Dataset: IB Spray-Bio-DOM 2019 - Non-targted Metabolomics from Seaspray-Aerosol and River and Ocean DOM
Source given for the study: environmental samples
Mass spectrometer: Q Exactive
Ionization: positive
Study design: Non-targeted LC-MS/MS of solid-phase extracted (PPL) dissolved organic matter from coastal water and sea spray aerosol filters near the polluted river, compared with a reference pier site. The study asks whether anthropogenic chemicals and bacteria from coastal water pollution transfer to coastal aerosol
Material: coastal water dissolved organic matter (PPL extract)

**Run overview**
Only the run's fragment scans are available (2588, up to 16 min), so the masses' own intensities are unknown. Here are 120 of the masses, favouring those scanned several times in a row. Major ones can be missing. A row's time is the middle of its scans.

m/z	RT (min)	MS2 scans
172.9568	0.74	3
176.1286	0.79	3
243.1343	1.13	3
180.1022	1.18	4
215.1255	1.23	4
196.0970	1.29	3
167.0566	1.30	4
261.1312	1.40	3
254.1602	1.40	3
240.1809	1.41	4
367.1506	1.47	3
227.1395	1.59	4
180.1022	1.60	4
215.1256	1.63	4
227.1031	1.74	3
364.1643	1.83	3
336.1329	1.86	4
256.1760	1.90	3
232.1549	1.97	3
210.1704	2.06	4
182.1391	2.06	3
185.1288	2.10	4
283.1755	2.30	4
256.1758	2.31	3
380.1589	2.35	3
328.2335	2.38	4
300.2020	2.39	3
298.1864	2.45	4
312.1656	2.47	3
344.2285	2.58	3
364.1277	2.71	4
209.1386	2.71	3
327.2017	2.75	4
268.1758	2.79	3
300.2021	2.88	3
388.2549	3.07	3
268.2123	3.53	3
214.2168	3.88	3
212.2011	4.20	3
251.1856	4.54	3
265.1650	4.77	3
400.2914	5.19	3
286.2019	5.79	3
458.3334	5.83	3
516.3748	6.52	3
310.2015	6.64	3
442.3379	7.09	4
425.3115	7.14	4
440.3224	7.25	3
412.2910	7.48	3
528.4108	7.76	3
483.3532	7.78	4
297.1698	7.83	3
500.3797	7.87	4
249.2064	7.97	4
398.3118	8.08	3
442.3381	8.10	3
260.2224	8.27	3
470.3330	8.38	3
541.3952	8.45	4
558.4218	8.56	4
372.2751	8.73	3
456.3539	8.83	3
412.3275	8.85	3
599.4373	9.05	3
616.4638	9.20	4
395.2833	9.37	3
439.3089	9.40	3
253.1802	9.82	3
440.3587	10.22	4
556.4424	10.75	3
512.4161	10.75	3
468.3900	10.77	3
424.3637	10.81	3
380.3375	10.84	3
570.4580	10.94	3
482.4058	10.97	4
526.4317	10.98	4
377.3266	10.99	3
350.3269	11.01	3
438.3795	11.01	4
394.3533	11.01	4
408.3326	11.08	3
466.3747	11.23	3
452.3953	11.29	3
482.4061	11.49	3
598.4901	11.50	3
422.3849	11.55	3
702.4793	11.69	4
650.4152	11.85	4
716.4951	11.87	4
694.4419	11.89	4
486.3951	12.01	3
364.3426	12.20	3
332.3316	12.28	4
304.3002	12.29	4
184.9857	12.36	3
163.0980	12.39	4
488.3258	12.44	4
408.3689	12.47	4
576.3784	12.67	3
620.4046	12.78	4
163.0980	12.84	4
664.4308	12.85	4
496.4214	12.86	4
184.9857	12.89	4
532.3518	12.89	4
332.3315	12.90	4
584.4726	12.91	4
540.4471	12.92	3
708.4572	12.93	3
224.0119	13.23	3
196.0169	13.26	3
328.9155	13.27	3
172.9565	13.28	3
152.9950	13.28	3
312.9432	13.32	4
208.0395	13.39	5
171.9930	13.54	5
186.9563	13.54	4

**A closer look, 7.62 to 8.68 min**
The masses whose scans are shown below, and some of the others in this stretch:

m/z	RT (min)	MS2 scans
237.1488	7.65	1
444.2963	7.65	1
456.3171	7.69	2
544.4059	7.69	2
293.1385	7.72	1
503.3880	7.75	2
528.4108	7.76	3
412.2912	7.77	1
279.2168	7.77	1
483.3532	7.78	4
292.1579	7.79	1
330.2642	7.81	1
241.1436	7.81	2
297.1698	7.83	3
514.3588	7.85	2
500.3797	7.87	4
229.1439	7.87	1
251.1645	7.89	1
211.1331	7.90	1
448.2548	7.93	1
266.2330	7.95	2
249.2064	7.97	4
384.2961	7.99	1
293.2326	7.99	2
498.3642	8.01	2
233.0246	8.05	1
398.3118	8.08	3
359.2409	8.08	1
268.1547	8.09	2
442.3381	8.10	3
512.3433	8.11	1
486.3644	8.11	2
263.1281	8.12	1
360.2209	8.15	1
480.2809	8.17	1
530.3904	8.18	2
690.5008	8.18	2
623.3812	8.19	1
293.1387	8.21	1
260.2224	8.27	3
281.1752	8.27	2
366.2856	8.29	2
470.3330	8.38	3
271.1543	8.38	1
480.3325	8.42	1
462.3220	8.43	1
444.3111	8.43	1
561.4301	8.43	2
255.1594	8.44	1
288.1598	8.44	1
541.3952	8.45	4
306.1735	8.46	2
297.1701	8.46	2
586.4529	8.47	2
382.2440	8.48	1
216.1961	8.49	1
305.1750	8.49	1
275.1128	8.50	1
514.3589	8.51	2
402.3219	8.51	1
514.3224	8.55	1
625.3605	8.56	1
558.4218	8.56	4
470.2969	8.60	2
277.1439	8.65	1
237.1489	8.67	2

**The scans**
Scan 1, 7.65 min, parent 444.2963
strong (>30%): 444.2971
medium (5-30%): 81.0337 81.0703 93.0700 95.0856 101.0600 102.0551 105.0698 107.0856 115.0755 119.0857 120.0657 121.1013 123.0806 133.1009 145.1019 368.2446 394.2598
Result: Best ion formula, uncertain: C23H42NO7+.
Fragment ions: 444.2971 precursor; 394.2598 C22H36NO5+; 368.2446 C20H34NO5+ loss of C3H8O2; 145.1019 C11H13+; 133.1009 C10H13+; 123.0806 C8H11O+; 121.1013 C9H13+; 120.0657 C4H10NO3+; 119.0857 C9H11+; 115.0755 C6H11O2+; 107.0856 C8H11+; 105.0698 C8H9+; 102.0551 C4H8NO2+; 101.0600 C5H9O2+; 95.0856 C7H11+; 93.0700 C7H9+; 81.0703 C6H9+; 81.0337 C5H5O+

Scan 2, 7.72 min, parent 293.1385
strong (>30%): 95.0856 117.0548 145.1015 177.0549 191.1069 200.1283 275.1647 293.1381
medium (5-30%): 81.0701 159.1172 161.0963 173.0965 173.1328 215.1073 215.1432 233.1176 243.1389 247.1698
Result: The ion is C16H21O5+. A better scan would help confirm this.
Fragment ions: 293.1381 precursor; 233.1176 C14H17O3+ loss of C2H4O2; 215.1432 C15H19O+ loss of CH2O4; 215.1073 C14H15O2+ loss of C2H6O3; 191.1069 C12H15O2+ loss of C4H6O3; 177.0549 C10H9O3+ loss of C6H12O2; 173.1328 C13H17+ loss of C3H4O5; 173.0965 C12H13O+ loss of C4H8O4; 161.0963 C11H13O+ loss of C5H8O4; 159.1172 C12H15+ loss of C4H6O5; 145.1015 C11H13+ loss of C5H8O5; 117.0548 C5H9O3+ loss of C11H12O2; 95.0856 C7H11+ loss of C9H10O5; 81.0701 C6H9+

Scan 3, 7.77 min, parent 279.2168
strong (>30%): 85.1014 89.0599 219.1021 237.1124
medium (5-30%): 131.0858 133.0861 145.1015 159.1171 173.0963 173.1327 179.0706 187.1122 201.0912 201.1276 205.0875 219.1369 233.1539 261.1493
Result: Ion C14H31O5+, likely [M+H]+ of C14H30O5; structure open. Some main peaks are unassigned, so the spectrum may be mixed.

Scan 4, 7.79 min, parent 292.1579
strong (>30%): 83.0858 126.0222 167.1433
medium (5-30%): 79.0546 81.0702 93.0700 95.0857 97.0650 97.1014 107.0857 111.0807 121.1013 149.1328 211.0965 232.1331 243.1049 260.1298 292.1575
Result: Ion C13H26NO4S+, likely [M+H]+ of C13H25NO4S; structure open.
Fragment ions: 292.1575 precursor; 243.1049 C12H19O3S+; 167.1433 C11H19O+ loss of C2H7NO3S; 149.1328 C11H17+; 126.0222 C2H8NO3S+ loss of C11H18O; 121.1013 C9H13+; 111.0807 C7H11O+ loss of C6H15NO3S; 107.0857 C8H11+; 97.1014 C7H13+ loss of C6H13NO4S; 97.0650 C6H9O+ loss of C7H17NO3S; 95.0857 C7H11+ loss of C6H15NO4S; 93.0700 C7H9+; 83.0858 C6H11+; 81.0702 C6H9+; 79.0546 C6H7+

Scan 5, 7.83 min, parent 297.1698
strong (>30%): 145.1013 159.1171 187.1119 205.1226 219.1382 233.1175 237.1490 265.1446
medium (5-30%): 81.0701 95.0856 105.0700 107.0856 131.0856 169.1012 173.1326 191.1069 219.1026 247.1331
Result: Ion C16H25O5+, likely [M+H]+ of C16H24O5; structure open.
Fragment ions: 265.1446 C15H21O4+ loss of CH4O; 247.1331 C15H19O3+; 237.1490 C14H21O3+ loss of C2H4O2; 233.1175 C14H17O3+; 219.1382 C14H19O2+ loss of C2H6O3; 219.1026 C13H15O3+; 205.1226 C13H17O2+ loss of C3H8O3; 191.1069 C12H15O2+ loss of C4H10O3; 187.1119 C13H15O+; 173.1326 C13H17+ loss of C3H8O5; 169.1012 C13H13+; 159.1171 C12H15+ loss of C4H10O5; 145.1013 C11H13+ loss of C5H12O5; 131.0856 C10H11+ loss of C6H14O5; 107.0856 C8H11+ loss of C8H14O5; 105.0700 C8H9+ loss of C8H16O5; 95.0856 C7H11+; 81.0701 C6H9+

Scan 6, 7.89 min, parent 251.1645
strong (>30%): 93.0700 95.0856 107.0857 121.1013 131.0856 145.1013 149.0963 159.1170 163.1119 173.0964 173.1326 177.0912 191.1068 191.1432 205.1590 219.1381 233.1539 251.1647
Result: The ion is C15H23O3+. A better scan would help confirm this.
Fragment ions: 251.1647 precursor; 233.1539 C15H21O2+ loss of H2O; 219.1381 C14H19O2+ loss of CH4O; 205.1590 C14H21O+ loss of CH2O2; 191.1432 C13H19O+ loss of C2H4O2; 191.1068 C12H15O2+ loss of C3H8O; 177.0912 C11H13O2+ loss of C4H10O; 173.1326 C13H17+ loss of C2H6O3; 173.0964 C12H13O+; 163.1119 C11H15O+ loss of C4H8O2; 159.1170 C12H15+ loss of C3H8O3; 149.0963 C10H13O+ loss of C5H10O2; 145.1013 C11H13+ loss of C4H10O3; 131.0856 C10H11+ loss of C5H12O3; 121.1013 C9H13+ loss of C6H10O3; 107.0857 C8H11+ loss of C7H12O3; 95.0856 C7H11+ loss of C8H12O3; 93.0700 C7H9+ loss of C8H14O3

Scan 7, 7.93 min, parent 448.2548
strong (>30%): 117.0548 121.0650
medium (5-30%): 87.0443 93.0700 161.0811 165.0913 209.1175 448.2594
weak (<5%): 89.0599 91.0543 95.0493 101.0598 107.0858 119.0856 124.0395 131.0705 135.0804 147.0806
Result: [M+NH4]+ of C21H34O9, probably COC(=O)COCCOCCOCCOCCOCCOCCOc1ccccc1.
Fragment ions: 448.2594 precursor; 209.1175 C12H17O3+; 165.0913 C10H13O2+; 161.0811 C7H13O4+; 147.0806 C10H11O+; 121.0650 C8H9O+; 117.0548 C5H9O3+; 93.0700 C7H9+; 87.0443 C4H7O2+
Possible structures for C21H34O9 [M+NH4]+ (probability): COC(=O)COCCOCCOCCOCCOCCOCCOc1ccccc1 0.71; not listed 0.29

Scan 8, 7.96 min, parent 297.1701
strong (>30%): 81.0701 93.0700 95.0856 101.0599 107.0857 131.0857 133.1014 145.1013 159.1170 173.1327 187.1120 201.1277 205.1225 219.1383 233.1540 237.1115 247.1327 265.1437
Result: Ion C16H25O5+, likely [M+H]+ of C16H24O5; structure open.
Fragment ions: 265.1437 C15H21O4+ loss of CH4O; 247.1327 C15H19O3+; 233.1540 C15H21O2+ loss of CH2O2 + H2O; 219.1383 C14H19O2+ loss of C2H6O3; 205.1225 C13H17O2+ loss of C3H8O3; 201.1277 C14H17O+; 187.1120 C13H15O+; 173.1327 C13H17+ loss of C3H8O5; 159.1170 C12H15+ loss of C4H10O5; 145.1013 C11H13+ loss of C5H12O5; 133.1014 C10H13+ loss of C6H12O5; 131.0857 C10H11+ loss of C6H14O5; 107.0857 C8H11+ loss of C8H14O5; 101.0599 C5H9O2+ loss of C11H16O3; 95.0856 C7H11+; 93.0700 C7H9+; 81.0701 C6H9+

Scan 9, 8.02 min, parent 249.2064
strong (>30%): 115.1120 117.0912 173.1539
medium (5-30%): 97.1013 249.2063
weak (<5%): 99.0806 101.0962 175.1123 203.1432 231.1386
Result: Ion C13H29O4+, likely [M+H]+ of C13H28O4; structure open. Likely class: Organooxygen compounds.
Fragment ions: 249.2063 precursor; 173.1539 C10H21O2+ loss of C3H8O2; 117.0912 C6H13O2+ loss of C7H16O2; 115.1120 C7H15O+ loss of C6H14O3; 101.0962 C6H13O+ loss of C7H16O3; 97.1013 C7H13+

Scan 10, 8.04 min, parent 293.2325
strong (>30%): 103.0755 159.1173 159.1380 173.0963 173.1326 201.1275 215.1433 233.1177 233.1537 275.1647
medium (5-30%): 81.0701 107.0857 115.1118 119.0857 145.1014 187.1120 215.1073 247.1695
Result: Ion C15H33O5+, likely [M+H]+ of C15H32O5; structure open.
Fragment ions: 159.1380 C9H19O2+ loss of C6H14O3; 159.1173 C12H15+; 145.1014 C11H13+; 119.0857 C9H11+; 115.1118 C7H15O+ loss of C8H18O4; 107.0857 C8H11+; 103.0755 C5H11O2+ loss of C10H22O3; 81.0701 C6H9+

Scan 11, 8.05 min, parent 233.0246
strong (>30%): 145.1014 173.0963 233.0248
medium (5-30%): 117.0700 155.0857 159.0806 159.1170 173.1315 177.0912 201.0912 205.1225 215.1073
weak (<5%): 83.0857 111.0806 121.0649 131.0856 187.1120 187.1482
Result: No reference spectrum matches. No confident formula.

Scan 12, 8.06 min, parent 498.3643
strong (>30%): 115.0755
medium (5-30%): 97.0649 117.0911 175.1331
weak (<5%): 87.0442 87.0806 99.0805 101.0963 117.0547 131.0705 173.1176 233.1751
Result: Ion C24H52NO9+, likely [M+NH4]+ of C24H48O9; structure open.
Fragment ions: 175.1331 C9H19O3+; 173.1176 C9H17O3+; 131.0705 C6H11O3+; 117.0911 C6H13O2+; 115.0755 C6H11O2+; 97.0649 C6H9O+

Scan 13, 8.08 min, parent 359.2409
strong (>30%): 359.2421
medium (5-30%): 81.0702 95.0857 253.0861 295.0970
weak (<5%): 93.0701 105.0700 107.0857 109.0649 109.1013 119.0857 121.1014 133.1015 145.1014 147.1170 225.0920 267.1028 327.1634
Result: Ion C17H36NaO6+, likely [M+Na]+ of C17H36O6; structure open. Another ion of the same compound would help confirm this.
Fragment ions: 359.2421 precursor; 147.1170 C11H15+; 145.1014 C11H13+; 133.1015 C10H13+; 121.1014 C9H13+; 119.0857 C9H11+; 109.1013 C8H13+; 109.0649 C7H9O+; 107.0857 C8H11+; 105.0700 C8H9+; 95.0857 C7H11+; 93.0701 C7H9+; 81.0702 C6H9+

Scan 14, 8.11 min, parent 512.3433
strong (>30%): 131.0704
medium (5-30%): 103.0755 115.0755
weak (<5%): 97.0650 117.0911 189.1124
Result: Best ion formula, uncertain: C24H50NO10+.
Fragment ions: 189.1124 C9H17O4+; 131.0704 C6H11O3+; 117.0911 C6H13O2+; 115.0755 C6H11O2+; 103.0755 C5H11O2+

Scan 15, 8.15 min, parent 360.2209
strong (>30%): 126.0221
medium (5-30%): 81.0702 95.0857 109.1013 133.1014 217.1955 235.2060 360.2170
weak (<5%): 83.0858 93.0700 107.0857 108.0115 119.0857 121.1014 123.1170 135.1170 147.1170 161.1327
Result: A weak lead: FA 16:2 amide of taurine, C18H33NO4S, [M+H]+.
Fragment ions: 360.2170 precursor; 235.2060 C16H27O+ loss of C2H7NO3S; 217.1955 C16H25+; 147.1170 C11H15+; 135.1170 C10H15+; 133.1014 C10H13+; 126.0221 C2H8NO3S+; 121.1014 C9H13+; 109.1013 C8H13+; 108.0115 C2H6NO2S+; 95.0857 C7H11+; 81.0702 C6H9+

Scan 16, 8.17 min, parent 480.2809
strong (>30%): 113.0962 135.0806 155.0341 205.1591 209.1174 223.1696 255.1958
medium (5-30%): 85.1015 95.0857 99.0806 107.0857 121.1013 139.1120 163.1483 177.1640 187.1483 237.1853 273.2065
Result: Ion C22H42NO10+, likely [M+NH4]+ of C22H38O10; structure open.
Fragment ions: 273.2065 C15H29O4+; 255.1958 C15H27O3+; 237.1853 C15H25O2+; 223.1696 C14H23O2+; 209.1174 C12H17O3+; 205.1591 C14H21O+; 187.1483 C14H19+; 177.1640 C13H21+; 163.1483 C12H19+; 155.0341 C7H7O4+; 139.1120 C9H15O+; 135.0806 C9H11O+; 121.1013 C9H13+; 113.0962 C7H13O+; 107.0857 C8H11+; 99.0806 C6H11O+; 95.0857 C7H11+; 85.1015 C6H13+

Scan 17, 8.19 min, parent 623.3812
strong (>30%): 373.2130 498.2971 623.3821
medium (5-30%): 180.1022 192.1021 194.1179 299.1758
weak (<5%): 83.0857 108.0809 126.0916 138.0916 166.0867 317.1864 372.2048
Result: Ion C35H51N4O6+, likely [M+H]+ of C35H50N4O6; structure open. Likely class: Tetrapyrroles and derivatives.
Fragment ions: 623.3821 precursor; 498.2971 C28H40N3O5+ loss of C7H11NO; 373.2130 C21H29N2O4+; 317.1864 C18H25N2O3+; 299.1758 C18H23N2O2+; 194.1179 C11H16NO2+; 192.1021 C11H14NO2+; 180.1022 C10H14NO2+; 138.0916 C8H12NO+; 126.0916 C7H12NO+; 83.0857 C6H11+

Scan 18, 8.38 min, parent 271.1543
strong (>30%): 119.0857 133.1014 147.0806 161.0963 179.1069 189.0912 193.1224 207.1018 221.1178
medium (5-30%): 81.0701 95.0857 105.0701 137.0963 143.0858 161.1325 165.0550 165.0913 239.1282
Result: Ion C14H23O5+, likely [M+H]+ of C14H22O5; structure open.
Fragment ions: 239.1282 C13H19O4+ loss of CH4O; 221.1178 C13H17O3+; 207.1018 C12H15O3+; 193.1224 C12H17O2+ loss of C2H6O3; 189.0912 C12H13O2+; 179.1069 C11H15O2+ loss of C3H8O3; 165.0913 C10H13O2+ loss of C4H10O3; 161.1325 C12H17+ loss of C2H6O5; 161.0963 C11H13O+; 147.0806 C10H11O+; 143.0858 C11H11+; 137.0963 C9H13O+ loss of C5H10O4; 133.1014 C10H13+ loss of C4H10O5; 119.0857 C9H11+ loss of C5H12O5; 105.0701 C8H9+ loss of C6H14O5; 95.0857 C7H11+ loss of C7H12O5; 81.0701 C6H9+ loss of C8H14O5

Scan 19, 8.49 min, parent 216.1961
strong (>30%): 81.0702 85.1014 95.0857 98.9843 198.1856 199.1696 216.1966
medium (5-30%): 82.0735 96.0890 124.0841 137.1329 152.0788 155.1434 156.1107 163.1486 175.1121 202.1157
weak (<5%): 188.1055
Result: Tentatively NAE 10:0, CCCCCCCCCC(=O)NCCO or a related isomer (C12H25NO2, [M+H]+).
Fragment ions: 216.1966 precursor; 199.1696 C12H23O2+ loss of NH3; 198.1856 C12H24NO+ loss of H2O; 163.1486 C12H19+ loss of 2 H2O + NH3; 155.1434 C10H19O+ loss of C2H7NO; 137.1329 C10H17+; 95.0857 C7H11+; 85.1014 C6H13+ loss of C6H13NO2; 81.0702 C6H9+
Possible structures for C12H25NO2 [M+H]+ (probability): NAE 10:0, CCCCCCCCCC(=O)NCCO 0.35; 2-aminoethyl decanoate, CCCCCCCCCC(=O)OCCN 0.05; not listed 0.60

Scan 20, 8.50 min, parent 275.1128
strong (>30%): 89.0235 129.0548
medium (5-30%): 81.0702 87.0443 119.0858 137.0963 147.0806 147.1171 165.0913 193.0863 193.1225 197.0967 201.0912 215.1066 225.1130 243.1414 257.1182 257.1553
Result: Best ion formula, uncertain: C12H19O7+.
Fragment ions: 193.0863 C11H13O3+; 165.0913 C10H13O2+ loss of C2H6O5; 147.0806 C10H11O+; 137.0963 C9H13O+ loss of C3H6O6; 129.0548 C6H9O3+ loss of C6H10O4; 119.0858 C9H11+ loss of C3H8O7; 89.0235 C3H5O3+ loss of C9H14O4; 87.0443 C4H7O2+ loss of C8H12O5; 81.0702 C6H9+ loss of C6H10O7
Possible structures for C12H18O7 [M+H]+ (probability): C=CCOC(=O)OCCOCCOC(=O)OCC=C 0.37; not listed 0.63

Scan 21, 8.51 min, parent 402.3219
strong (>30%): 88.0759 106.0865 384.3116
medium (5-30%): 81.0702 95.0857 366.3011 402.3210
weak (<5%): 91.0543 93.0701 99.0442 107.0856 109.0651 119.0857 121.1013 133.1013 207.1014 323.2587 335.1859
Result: A weak lead: FA 18:1;O2 amide of diethanolamine, C22H43NO5, [M+H]+.
Fragment ions: 402.3210 precursor; 384.3116 C22H42NO4+ loss of H2O; 366.3011 C22H40NO3+ loss of 2 H2O; 323.2587 C20H35O3+; 121.1013 C9H13+; 109.0651 C7H9O+; 107.0856 C8H11+; 106.0865 C4H12NO2+; 99.0442 C5H7O2+; 95.0857 C7H11+; 88.0759 C4H10NO+; 81.0702 C6H9+

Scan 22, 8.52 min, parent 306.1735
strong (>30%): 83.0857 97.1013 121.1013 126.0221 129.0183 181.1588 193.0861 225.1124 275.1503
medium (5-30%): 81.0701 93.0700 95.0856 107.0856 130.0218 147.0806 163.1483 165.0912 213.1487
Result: Best ion formula, uncertain: C14H28NO4S+.
Fragment ions: 213.1487 C12H21O3+ loss of C2H7NOS; 181.1588 C12H21O+ loss of C2H7NO3S; 165.0912 C10H13O2+; 163.1483 C12H19+; 147.0806 C10H11O+; 129.0183 C5H5O4+; 126.0221 C2H8NO3S+ loss of C12H20O; 121.1013 C9H13+; 107.0856 C8H11+; 97.1013 C7H13+; 95.0856 C7H11+; 93.0700 C7H9+; 83.0857 C6H11+; 81.0701 C6H9+

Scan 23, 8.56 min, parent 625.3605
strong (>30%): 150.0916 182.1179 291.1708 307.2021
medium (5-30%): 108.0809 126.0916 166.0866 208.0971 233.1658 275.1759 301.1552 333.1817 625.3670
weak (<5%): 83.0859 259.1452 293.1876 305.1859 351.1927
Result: Best ion formula, uncertain: C34H49N4O7+.
Fragment ions: 625.3670 precursor; 333.1817 C18H25N2O4+; 307.2021 C17H27N2O3+; 301.1552 C17H21N2O3+; 291.1708 C16H23N2O3+; 275.1759 C16H23N2O2+; 233.1658 C14H21N2O+; 208.0971 C11H14NO3+; 182.1179 C10H16NO2+; 166.0866 C9H12NO2+; 150.0916 C9H12NO+; 126.0916 C7H12NO+; 108.0809 C7H10N+

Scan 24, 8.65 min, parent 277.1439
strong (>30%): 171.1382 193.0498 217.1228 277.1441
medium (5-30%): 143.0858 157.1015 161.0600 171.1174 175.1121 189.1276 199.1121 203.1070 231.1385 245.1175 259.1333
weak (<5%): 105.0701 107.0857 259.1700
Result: The ion is C16H21O4+.
Fragment ions: 277.1441 precursor; 259.1333 C16H19O3+ loss of H2O; 245.1175 C15H17O3+ loss of CH4O; 231.1385 C15H19O2+ loss of CH2O2; 217.1228 C14H17O2+ loss of C2H4O2; 203.1070 C13H15O2+ loss of C3H6O2; 199.1121 C14H15O+ loss of C2H6O3; 193.0498 C10H9O4+ loss of C6H12; 189.1276 C13H17O+ loss of C3H4O3; 175.1121 C12H15O+ loss of C4H6O3; 171.1174 C13H15+ loss of C3H6O4; 161.0600 C10H9O2+ loss of C6H12O2; 157.1015 C12H13+ loss of C4H8O4; 143.0858 C11H11+ loss of C5H10O4; 107.0857 C8H11+ loss of C8H10O4; 105.0701 C8H9+ loss of C8H12O4

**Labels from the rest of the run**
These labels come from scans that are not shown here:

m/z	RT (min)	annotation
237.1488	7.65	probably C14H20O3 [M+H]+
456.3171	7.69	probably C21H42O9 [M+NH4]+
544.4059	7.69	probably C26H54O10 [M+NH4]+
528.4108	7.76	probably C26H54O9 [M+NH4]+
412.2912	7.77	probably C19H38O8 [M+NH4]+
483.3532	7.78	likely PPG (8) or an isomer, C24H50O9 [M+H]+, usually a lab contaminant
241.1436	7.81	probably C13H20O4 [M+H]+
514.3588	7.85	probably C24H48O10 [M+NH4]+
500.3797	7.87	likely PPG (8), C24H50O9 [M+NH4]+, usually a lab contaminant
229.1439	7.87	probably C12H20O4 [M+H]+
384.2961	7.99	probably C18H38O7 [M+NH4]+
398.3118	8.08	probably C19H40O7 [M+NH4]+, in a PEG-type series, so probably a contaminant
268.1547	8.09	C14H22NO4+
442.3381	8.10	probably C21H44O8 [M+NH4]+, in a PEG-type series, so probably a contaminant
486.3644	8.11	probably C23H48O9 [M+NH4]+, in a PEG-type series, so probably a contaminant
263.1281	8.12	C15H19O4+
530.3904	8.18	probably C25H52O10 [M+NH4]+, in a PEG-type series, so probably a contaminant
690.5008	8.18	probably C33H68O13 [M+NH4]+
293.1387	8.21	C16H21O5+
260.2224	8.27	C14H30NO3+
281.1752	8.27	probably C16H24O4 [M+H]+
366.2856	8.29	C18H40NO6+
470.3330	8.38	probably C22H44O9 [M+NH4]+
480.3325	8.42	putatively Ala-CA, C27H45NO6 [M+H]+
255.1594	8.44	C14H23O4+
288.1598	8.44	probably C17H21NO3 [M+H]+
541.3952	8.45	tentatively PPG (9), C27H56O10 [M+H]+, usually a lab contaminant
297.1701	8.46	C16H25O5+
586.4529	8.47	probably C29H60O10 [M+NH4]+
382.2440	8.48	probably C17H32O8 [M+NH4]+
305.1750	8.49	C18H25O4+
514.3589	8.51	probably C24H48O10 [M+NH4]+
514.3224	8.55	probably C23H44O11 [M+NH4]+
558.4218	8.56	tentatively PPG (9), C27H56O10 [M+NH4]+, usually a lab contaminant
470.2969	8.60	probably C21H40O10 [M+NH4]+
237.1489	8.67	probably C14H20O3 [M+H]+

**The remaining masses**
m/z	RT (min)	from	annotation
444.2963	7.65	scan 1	tentatively C23H42NO7+
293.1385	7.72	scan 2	probably C16H21O5+
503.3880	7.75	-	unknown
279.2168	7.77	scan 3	probably C14H30O5 [M+H]+ (the spectrum may be mixed)
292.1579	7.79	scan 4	probably C13H25NO4S [M+H]+
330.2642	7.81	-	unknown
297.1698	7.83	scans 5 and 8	probably C16H24O5 [M+H]+
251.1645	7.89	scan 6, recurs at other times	probably C15H23O3+ (perhaps background, or a peak's tail)
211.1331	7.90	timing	probably [M+H-H2O]+ of the molecule that gives 229.1439 (C12H20O4)
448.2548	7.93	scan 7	likely COC(=O)COCCOCCOCCOCCOCCOCCOc1ccccc1, C21H34O9 [M+NH4]+, usually a lab contaminant
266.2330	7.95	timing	probably [M+NH4]+ of the molecule that gives 249.2064 (C13H28O4)
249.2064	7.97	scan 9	probably C13H28O4 [M+H]+
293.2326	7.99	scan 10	probably C15H32O5 [M+H]+
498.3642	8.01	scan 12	probably C24H48O9 [M+NH4]+
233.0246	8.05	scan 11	unknown
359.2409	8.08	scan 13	probably C17H36O6 [M+Na]+
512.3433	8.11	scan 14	tentatively C24H50NO10+
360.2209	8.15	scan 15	tentatively FA 16:2 amide of taurine, C18H33NO4S [M+H]+
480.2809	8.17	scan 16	probably C22H38O10 [M+NH4]+
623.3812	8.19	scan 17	probably C35H50N4O6 [M+H]+
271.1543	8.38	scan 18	probably C14H22O5 [M+H]+
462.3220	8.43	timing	probably [M+H-H2O]+ of the molecule that gives 480.3325 (putatively Ala-CA)
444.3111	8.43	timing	probably [M+H-2H2O]+ of the molecule that gives 480.3325 (putatively Ala-CA)
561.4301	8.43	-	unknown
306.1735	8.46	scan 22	tentatively C14H28NO4S+
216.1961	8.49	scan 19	tentatively NAE 10:0 or an isomer, C12H25NO2 [M+H]+
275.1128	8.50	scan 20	tentatively C12H19O7+
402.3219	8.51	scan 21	tentatively FA 18:1;O2 amide of diethanolamine, C22H43NO5 [M+H]+, usually a lab contaminant
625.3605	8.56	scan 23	tentatively C34H49N4O7+
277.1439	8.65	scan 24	C16H21O4+

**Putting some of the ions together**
- At 7.87 min, 2 masses probably come from one molecule, C12H20O4: 229.1439 [M+H]+ and 211.1331 [M+H-H2O]+.
- At 7.97 min, 2 masses probably come from one molecule, C13H28O4: 249.2064 [M+H]+ and 266.2330 [M+NH4]+.
- At 8.42 min, 3 masses probably come from one molecule, putatively Ala-CA (C27H45NO6): 480.3325 [M+H]+, 462.3220 [M+H-H2O]+ and 444.3111 [M+H-2H2O]+.